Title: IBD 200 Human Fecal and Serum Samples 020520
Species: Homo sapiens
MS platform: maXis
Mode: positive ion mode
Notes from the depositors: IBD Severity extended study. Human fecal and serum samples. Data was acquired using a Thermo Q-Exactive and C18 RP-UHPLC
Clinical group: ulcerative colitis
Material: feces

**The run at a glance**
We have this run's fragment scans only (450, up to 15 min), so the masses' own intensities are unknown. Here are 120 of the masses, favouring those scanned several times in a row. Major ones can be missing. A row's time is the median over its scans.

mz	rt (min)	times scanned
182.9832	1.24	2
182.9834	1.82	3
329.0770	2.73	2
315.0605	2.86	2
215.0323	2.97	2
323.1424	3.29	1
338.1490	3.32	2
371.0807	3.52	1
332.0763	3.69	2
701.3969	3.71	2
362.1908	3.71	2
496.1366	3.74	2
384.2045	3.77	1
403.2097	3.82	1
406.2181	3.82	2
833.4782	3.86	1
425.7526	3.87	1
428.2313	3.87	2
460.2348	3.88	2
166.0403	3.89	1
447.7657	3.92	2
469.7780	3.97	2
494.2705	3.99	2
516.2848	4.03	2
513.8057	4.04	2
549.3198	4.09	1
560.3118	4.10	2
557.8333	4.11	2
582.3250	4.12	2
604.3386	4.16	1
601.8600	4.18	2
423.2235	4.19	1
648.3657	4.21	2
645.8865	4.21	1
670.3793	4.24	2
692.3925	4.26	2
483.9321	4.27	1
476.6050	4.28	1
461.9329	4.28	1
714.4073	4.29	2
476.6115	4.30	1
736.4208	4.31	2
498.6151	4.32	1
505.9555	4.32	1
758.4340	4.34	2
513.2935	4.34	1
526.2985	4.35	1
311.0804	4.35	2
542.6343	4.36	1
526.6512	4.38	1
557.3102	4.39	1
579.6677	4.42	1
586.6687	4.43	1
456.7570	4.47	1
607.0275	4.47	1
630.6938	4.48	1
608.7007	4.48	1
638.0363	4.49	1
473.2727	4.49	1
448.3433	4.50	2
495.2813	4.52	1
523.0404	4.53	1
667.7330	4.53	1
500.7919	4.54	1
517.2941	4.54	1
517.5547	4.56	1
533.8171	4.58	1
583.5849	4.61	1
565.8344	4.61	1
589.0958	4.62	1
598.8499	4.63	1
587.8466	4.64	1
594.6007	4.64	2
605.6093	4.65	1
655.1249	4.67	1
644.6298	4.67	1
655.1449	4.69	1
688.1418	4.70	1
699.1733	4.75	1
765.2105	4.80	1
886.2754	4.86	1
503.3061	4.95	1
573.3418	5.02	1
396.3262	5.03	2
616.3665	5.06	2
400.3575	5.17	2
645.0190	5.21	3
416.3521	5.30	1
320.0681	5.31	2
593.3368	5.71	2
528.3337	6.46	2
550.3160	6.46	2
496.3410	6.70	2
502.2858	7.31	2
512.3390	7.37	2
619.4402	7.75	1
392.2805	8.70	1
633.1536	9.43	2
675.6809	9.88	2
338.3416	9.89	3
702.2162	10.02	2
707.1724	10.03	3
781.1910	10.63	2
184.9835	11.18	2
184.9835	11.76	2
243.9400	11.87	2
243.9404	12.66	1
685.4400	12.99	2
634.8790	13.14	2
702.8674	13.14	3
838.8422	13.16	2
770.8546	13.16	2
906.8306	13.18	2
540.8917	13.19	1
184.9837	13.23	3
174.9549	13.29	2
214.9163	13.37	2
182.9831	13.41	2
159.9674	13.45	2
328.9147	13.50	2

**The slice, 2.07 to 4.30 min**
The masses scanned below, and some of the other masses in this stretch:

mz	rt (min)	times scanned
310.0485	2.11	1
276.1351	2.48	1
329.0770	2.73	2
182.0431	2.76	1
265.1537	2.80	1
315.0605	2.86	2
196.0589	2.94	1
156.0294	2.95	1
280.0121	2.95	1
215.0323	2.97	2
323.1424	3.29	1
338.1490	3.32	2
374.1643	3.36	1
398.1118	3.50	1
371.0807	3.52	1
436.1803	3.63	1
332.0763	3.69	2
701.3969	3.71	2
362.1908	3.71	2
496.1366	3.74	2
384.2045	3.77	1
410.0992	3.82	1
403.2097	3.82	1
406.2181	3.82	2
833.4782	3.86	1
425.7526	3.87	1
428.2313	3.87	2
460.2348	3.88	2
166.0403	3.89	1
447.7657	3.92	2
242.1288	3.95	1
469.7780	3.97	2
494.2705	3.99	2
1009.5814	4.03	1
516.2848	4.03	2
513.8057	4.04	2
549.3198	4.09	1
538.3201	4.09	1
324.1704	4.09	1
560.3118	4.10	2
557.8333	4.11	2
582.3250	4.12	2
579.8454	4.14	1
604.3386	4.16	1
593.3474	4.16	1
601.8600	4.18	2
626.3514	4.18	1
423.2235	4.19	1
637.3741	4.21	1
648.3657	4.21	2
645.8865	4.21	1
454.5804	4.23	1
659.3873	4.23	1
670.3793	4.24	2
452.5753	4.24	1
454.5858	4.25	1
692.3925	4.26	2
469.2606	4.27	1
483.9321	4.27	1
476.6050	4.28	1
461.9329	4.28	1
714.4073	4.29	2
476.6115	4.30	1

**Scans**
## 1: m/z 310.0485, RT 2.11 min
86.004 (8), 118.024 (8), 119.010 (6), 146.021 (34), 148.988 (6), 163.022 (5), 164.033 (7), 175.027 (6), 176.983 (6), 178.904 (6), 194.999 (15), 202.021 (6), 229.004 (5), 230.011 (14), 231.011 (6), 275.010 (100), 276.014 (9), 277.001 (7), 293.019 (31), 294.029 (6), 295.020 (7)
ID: Candidate ion formulas, none certain: C12H12N3O5S+ 0.84. If right, neutral C12H11N3O5S, [M+H]+. Under C12H12N3O5S+: peaks explained: 293.019 C12H9N2O5S+, 275.010 C12H7N2O4S+, 176.983 C5H5O5S+, 164.033 C8H6NO3+, 148.988 C4H5O4S+, 86.004 C3H4NS+. Precursor loses NH3 to 293.019, H2O + NH3 to 275.010.

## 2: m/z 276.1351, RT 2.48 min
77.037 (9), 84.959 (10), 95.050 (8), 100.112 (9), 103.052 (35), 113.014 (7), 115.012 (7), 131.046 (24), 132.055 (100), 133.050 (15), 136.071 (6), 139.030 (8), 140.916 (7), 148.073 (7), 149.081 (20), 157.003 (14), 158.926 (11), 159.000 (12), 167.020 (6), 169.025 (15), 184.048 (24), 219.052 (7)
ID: Probably not a sample metabolite as such: calcium adduct ion, CaC10H24N2O4+. (p = 0.52)

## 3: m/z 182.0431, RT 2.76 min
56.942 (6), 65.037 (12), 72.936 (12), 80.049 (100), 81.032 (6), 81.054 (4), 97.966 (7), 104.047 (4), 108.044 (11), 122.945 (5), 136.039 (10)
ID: C8H8NO4+; most likely C8H7NO4 as [M+H]+. No structure assigned. (p = 0.87).
Fragment ions:
  65.037 C5H5+
  80.049 C5H6N+
  81.032 C5H5O+
  104.047 C7H6N+ (CH2O4 lost)
  108.044 C6H6NO+ (C2H2O3 lost)
  136.039 C7H6NO2+ (CH2O2 lost)

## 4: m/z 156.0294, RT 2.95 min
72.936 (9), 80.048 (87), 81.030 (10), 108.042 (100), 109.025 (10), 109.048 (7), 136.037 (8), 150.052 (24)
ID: Candidate ion formulas, none certain: C6H6NO4+ 0.80.

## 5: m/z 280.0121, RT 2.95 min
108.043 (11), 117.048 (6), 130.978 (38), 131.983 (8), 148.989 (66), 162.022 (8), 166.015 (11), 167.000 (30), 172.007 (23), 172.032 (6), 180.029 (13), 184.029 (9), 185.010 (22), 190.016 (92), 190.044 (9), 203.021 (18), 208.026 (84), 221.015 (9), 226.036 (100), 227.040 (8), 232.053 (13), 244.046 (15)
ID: Reads as metal adduct ion. (p = 0.79)

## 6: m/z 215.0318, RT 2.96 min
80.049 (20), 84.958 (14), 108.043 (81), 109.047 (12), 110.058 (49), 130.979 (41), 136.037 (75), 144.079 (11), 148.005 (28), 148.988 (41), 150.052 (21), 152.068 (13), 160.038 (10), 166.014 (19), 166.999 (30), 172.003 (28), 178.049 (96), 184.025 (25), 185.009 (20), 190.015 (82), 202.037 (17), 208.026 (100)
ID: Probably not a sample metabolite as such: calcium adduct ion, CaC6H11N2O4+. (p = 0.74)

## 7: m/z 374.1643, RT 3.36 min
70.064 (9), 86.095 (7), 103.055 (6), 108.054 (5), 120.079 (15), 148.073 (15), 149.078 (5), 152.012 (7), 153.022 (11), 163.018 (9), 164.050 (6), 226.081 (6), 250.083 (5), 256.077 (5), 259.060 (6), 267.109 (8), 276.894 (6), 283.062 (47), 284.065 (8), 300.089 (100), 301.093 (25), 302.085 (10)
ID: Low-mass fragments fit 86.095 C5H12N+, 70.064 C4H8N+.

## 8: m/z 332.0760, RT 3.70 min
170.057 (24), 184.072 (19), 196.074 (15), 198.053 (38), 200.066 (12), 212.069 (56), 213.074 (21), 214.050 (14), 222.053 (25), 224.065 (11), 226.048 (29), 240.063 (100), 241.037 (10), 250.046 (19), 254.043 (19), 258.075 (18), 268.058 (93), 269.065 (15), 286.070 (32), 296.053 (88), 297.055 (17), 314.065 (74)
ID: C16H14NO7+; most likely C16H13NO7 as [M+H]+. No structure assigned. (p = 0.90).
Fragment ions:
  170.057 C11H8NO+
  196.074 C13H10NO+
  198.053 C12H8NO2+
  212.069 C13H10NO2+
  214.050 C12H8NO3+
  222.053 C14H8NO2+
  226.048 C13H8NO3+
  240.063 C14H10NO3+ (C2H4O4 lost)
  250.046 C15H8NO3+
  254.043 C14H8NO4+ (C2H6O3 lost)
  258.075 C14H12NO4+ (C2H2O3 lost)
  268.058 C15H10NO4+ (CH2O2 + H2O lost)
  286.070 C15H12NO5+ (CH2O2 lost)
  296.053 C16H10NO5+ (2 H2O lost)
  314.065 C16H12NO6+ (H2O lost)

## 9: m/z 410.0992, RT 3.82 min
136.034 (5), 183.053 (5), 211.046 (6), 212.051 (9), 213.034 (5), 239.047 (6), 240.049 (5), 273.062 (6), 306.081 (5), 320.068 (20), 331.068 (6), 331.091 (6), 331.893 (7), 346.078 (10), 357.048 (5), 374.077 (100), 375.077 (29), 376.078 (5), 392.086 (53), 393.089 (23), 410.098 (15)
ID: C20H16N3O7+; most likely C20H15N3O7 as [M+H]+. No structure assigned. This scan alone may not settle the call. (p = 0.90).
Fragment ions:
  183.053 C11H7N2O+
  240.049 C10H10NO6+
  273.062 C17H9N2O2+
  331.068 C19H11N2O4+ (CH5NO3 lost)
  346.078 C19H12N3O4+ (CH2O2 + H2O lost)
  392.086 C20H14N3O6+ (H2O lost)
  410.098 C20H16N3O7+ (precursor)

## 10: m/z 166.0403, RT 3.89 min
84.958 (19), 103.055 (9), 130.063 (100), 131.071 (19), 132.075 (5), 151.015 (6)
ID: Best ion formula, uncertain: C9H9ClN+. (p = 0.70).
Fragment ions:
  103.055 C8H7+ (CH2ClN lost)
  130.063 C9H8N+ (HCl lost)

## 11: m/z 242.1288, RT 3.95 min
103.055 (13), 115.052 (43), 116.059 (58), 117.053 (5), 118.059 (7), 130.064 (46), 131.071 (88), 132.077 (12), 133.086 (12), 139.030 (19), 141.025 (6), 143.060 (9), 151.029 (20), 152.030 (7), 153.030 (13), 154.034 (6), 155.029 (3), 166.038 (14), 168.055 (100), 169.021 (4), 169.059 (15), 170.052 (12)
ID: [M+H]+ of C13H20ClNO; best candidate, uncertain: threo-Dihydrobupropion, CC(NC(C)(C)C)C(O)c1cccc(Cl)c1. (p = 0.69).
Fragment ions:
  115.052 C9H7+
  139.030 C8H8Cl+
  143.060 C8H12Cl+ (C5H9NO lost)
  168.055 C9H11ClN+ (C4H10O lost)
Ranked candidates for C13H20ClNO [M+H]+:
  threo-Dihydrobupropion, CC(NC(C)(C)C)C(O)c1cccc(Cl)c1: 69%
  none of these: 31%

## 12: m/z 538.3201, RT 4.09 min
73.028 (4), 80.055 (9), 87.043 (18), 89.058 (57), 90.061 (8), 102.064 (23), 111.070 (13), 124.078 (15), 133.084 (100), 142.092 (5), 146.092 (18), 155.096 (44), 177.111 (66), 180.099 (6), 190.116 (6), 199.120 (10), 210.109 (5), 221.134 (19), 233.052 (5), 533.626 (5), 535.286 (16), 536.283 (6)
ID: Low-mass fragments fit 89.058 C4H9O2+, 87.043 C4H7O2+. Possible markers: 89.058 (polyethylene glycol unit).

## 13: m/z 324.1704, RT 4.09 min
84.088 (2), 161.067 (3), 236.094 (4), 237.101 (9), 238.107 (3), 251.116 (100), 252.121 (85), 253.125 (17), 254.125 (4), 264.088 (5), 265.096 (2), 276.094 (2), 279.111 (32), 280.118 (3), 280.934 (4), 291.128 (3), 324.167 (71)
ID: [M+H]+ of C19H21N3O2; a weak lead is COc1ccc(-c2nc3ccc(C)cn3c2CC(=O)N(C)C)cc1 or something close to it. (p = 0.52).
Fragment ions:
  237.101 C15H13N2O+ (C4H9NO lost)
  251.116 C16H15N2O+ (C3H7NO lost)
  279.111 C17H15N2O2+ (C2H7N lost)
  324.167 C19H22N3O2+ (precursor)
Ranked candidates for C19H21N3O2 [M+H]+:
  COc1ccc(-c2nc3ccc(C)cn3c2CC(=O)N(C)C)cc1: 13%
  Cc1ccc(-c2[nH]c3cc(=O)c(C)cn3c2CC(=O)N(C)C)cc1: 6%
  Cc1ccc(-c2nc3c(O)cc(C)cn3c2CC(=O)N(C)C)cc1: 5%
  none of these: 76%

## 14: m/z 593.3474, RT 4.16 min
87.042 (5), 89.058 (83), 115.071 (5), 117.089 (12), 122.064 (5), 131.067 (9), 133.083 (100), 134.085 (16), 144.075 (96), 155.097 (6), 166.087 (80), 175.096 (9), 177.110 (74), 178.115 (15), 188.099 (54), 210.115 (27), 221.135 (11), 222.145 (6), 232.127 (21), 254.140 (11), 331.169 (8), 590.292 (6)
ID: Low-mass fragments fit 89.058 C4H9O2+, 87.042 C4H7O2+. Possible markers: 89.058 (polyethylene glycol unit).

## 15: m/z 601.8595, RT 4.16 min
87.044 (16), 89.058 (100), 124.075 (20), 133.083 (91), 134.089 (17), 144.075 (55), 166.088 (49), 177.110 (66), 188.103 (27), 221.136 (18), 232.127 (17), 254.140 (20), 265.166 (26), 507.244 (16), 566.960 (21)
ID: Low-mass fragments fit 89.058 C4H9O2+, 87.044 C4H7O2+. Possible markers: 89.058 (polyethylene glycol unit).

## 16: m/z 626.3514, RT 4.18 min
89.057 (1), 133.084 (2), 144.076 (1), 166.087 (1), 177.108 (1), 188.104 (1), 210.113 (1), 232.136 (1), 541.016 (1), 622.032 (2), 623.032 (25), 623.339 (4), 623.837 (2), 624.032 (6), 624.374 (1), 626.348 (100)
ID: Best ion formula, uncertain: C33H48N5O7+. This ion alone may not settle the call.

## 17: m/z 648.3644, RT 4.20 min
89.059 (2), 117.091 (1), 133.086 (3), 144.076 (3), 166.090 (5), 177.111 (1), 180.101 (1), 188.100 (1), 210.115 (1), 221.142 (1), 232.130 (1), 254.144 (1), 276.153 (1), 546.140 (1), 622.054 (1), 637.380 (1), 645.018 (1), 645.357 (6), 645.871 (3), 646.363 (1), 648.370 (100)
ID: Low-mass fragments fit 117.091 C6H13O2+, 89.059 C4H9O2+. Possible markers: 89.059 (polyethylene glycol unit).

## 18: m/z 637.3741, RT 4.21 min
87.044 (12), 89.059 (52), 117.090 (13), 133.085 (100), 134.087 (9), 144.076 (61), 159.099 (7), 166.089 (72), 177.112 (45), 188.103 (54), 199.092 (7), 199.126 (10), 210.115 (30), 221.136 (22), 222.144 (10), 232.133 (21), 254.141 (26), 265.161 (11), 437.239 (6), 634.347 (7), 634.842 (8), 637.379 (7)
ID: Low-mass fragments fit 89.059 C4H9O2+, 87.044 C4H7O2+. Possible markers: 89.059 (polyethylene glycol unit).

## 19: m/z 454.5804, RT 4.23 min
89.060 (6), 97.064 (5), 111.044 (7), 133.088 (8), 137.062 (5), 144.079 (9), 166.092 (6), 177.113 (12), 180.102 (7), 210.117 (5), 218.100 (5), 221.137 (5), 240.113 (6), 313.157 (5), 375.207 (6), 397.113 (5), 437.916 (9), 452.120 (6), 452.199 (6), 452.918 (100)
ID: Low-mass fragments fit 111.044 C6H7O2+, 89.060 C4H9O2+.

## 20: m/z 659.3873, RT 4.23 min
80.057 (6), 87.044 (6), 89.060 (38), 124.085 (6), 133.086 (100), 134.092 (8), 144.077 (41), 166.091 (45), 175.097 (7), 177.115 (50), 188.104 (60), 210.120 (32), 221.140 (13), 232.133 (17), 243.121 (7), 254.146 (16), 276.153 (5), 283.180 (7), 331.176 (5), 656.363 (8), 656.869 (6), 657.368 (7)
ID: Low-mass fragments fit 89.060 C4H9O2+, 87.044 C4H7O2+. Possible markers: 89.060 (polyethylene glycol unit).

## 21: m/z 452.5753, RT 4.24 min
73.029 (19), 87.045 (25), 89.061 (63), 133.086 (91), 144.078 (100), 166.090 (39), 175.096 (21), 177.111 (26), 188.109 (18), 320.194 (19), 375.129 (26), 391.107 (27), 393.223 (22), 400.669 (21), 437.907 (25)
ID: Low-mass fragments fit 87.045 C4H7O2+, 73.029 C3H5O2+.

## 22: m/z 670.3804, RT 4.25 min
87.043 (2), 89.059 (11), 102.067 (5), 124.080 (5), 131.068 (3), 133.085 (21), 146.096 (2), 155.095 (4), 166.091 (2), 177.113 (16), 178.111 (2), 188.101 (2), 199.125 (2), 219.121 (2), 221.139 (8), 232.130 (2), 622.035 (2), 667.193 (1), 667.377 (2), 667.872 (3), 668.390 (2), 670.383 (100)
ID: Low-mass fragments fit 89.059 C4H9O2+, 87.043 C4H7O2+. Possible markers: 89.059 (polyethylene glycol unit).

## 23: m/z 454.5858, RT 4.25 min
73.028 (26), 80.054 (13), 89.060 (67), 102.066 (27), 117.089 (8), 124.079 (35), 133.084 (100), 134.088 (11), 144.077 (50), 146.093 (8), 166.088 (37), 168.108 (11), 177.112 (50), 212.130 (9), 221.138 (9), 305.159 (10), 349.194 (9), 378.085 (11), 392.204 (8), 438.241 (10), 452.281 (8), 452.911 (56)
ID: Low-mass fragments fit 89.060 C4H9O2+, 73.028 C3H5O2+. Possible markers: 89.060 (polyethylene glycol unit).

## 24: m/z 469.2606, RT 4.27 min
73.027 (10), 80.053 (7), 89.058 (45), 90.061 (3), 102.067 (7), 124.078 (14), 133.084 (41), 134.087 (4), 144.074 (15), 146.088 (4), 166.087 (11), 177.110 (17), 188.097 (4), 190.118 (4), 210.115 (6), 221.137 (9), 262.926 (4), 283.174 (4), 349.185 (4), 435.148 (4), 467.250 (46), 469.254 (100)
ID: Low-mass fragments fit 89.058 C4H9O2+, 73.027 C3H5O2+. Possible markers: 89.058 (polyethylene glycol unit).

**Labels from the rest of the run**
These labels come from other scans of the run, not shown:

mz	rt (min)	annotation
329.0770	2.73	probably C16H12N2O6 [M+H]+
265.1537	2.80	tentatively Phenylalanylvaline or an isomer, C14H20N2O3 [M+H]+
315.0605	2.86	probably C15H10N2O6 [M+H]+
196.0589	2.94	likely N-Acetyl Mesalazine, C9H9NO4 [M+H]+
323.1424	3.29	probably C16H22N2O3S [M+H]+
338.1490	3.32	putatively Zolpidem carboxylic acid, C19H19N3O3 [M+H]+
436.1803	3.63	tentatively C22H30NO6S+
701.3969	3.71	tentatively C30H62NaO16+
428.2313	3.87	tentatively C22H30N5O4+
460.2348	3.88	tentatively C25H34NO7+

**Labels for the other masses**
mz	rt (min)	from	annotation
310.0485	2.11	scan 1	unknown
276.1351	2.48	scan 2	probably a calcium adduct ion
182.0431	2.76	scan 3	probably C8H7NO4 [M+H]+
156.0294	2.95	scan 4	unknown
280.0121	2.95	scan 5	probably a metal adduct ion
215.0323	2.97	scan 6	probably a calcium adduct ion
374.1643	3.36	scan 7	unknown
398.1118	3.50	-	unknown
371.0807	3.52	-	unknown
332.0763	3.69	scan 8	probably C16H13NO7 [M+H]+
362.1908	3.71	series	likely an ethoxylated polymer, one of a series 44.026 Da apart in neutral mass
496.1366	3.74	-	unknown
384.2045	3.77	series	likely an ethoxylated polymer, one of a series 44.026 Da apart in neutral mass
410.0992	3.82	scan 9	probably C20H15N3O7 [M+H]+
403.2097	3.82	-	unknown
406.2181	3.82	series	likely an ethoxylated polymer, one of a series 44.026 Da apart in neutral mass
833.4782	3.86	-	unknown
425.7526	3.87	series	likely an ethoxylated polymer, one of a series 44.026 Da apart in neutral mass
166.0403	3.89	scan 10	tentatively C9H9ClN+
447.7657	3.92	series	likely an ethoxylated polymer, one of a series 44.026 Da apart in neutral mass
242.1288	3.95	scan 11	tentatively threo-Dihydrobupropion, C13H20ClNO [M+H]+
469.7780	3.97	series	likely an ethoxylated polymer, one of a series 44.026 Da apart in neutral mass
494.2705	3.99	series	likely an ethoxylated polymer, one of a series 44.026 Da apart in neutral mass
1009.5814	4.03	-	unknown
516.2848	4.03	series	likely an ethoxylated polymer, one of a series 44.026 Da apart in neutral mass
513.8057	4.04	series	likely an ethoxylated polymer, one of a series 44.026 Da apart in neutral mass
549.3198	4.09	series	likely an ethoxylated polymer, one of a series 44.026 Da apart in neutral mass
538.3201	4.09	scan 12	unknown
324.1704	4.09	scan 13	tentatively COc1ccc(-c2nc3ccc(C)cn3c2CC(=O)N(C)C)cc1 or an isomer, C19H21N3O2 [M+H]+
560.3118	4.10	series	likely an ethoxylated polymer, one of a series 44.026 Da apart in neutral mass
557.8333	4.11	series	likely an ethoxylated polymer, one of a series 44.026 Da apart in neutral mass
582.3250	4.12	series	likely an ethoxylated polymer, one of a series 44.026 Da apart in neutral mass
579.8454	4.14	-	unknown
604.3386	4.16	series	likely an ethoxylated polymer, one of a series 44.026 Da apart in neutral mass
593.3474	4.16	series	likely an ethoxylated polymer, one of a series 44.026 Da apart in neutral mass
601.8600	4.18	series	likely an ethoxylated polymer, one of a series 44.026 Da apart in neutral mass
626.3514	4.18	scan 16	tentatively C33H48N5O7+
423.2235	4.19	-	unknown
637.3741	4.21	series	likely an ethoxylated polymer, one of a series 44.026 Da apart in neutral mass
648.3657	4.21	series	likely an ethoxylated polymer, one of a series 44.026 Da apart in neutral mass
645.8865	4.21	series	likely an ethoxylated polymer, one of a series 44.026 Da apart in neutral mass
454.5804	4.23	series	likely an ethoxylated polymer, one of a series 44.026 Da apart in neutral mass
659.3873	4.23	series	likely an ethoxylated polymer, one of a series 44.026 Da apart in neutral mass
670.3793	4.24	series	likely an ethoxylated polymer, one of a series 44.026 Da apart in neutral mass
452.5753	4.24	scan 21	unknown
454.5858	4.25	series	likely an ethoxylated polymer, one of a series 44.026 Da apart in neutral mass
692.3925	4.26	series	likely an ethoxylated polymer, one of a series 44.026 Da apart in neutral mass
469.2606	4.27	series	likely an ethoxylated polymer, one of a series 44.026 Da apart in neutral mass
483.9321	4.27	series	likely an ethoxylated polymer, one of a series 44.026 Da apart in neutral mass
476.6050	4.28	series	likely an ethoxylated polymer, one of a series 44.026 Da apart in neutral mass
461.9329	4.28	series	likely an ethoxylated polymer, one of a series 44.026 Da apart in neutral mass
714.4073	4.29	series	likely an ethoxylated polymer, one of a series 44.026 Da apart in neutral mass
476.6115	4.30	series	likely an ethoxylated polymer, one of a series 44.026 Da apart in neutral mass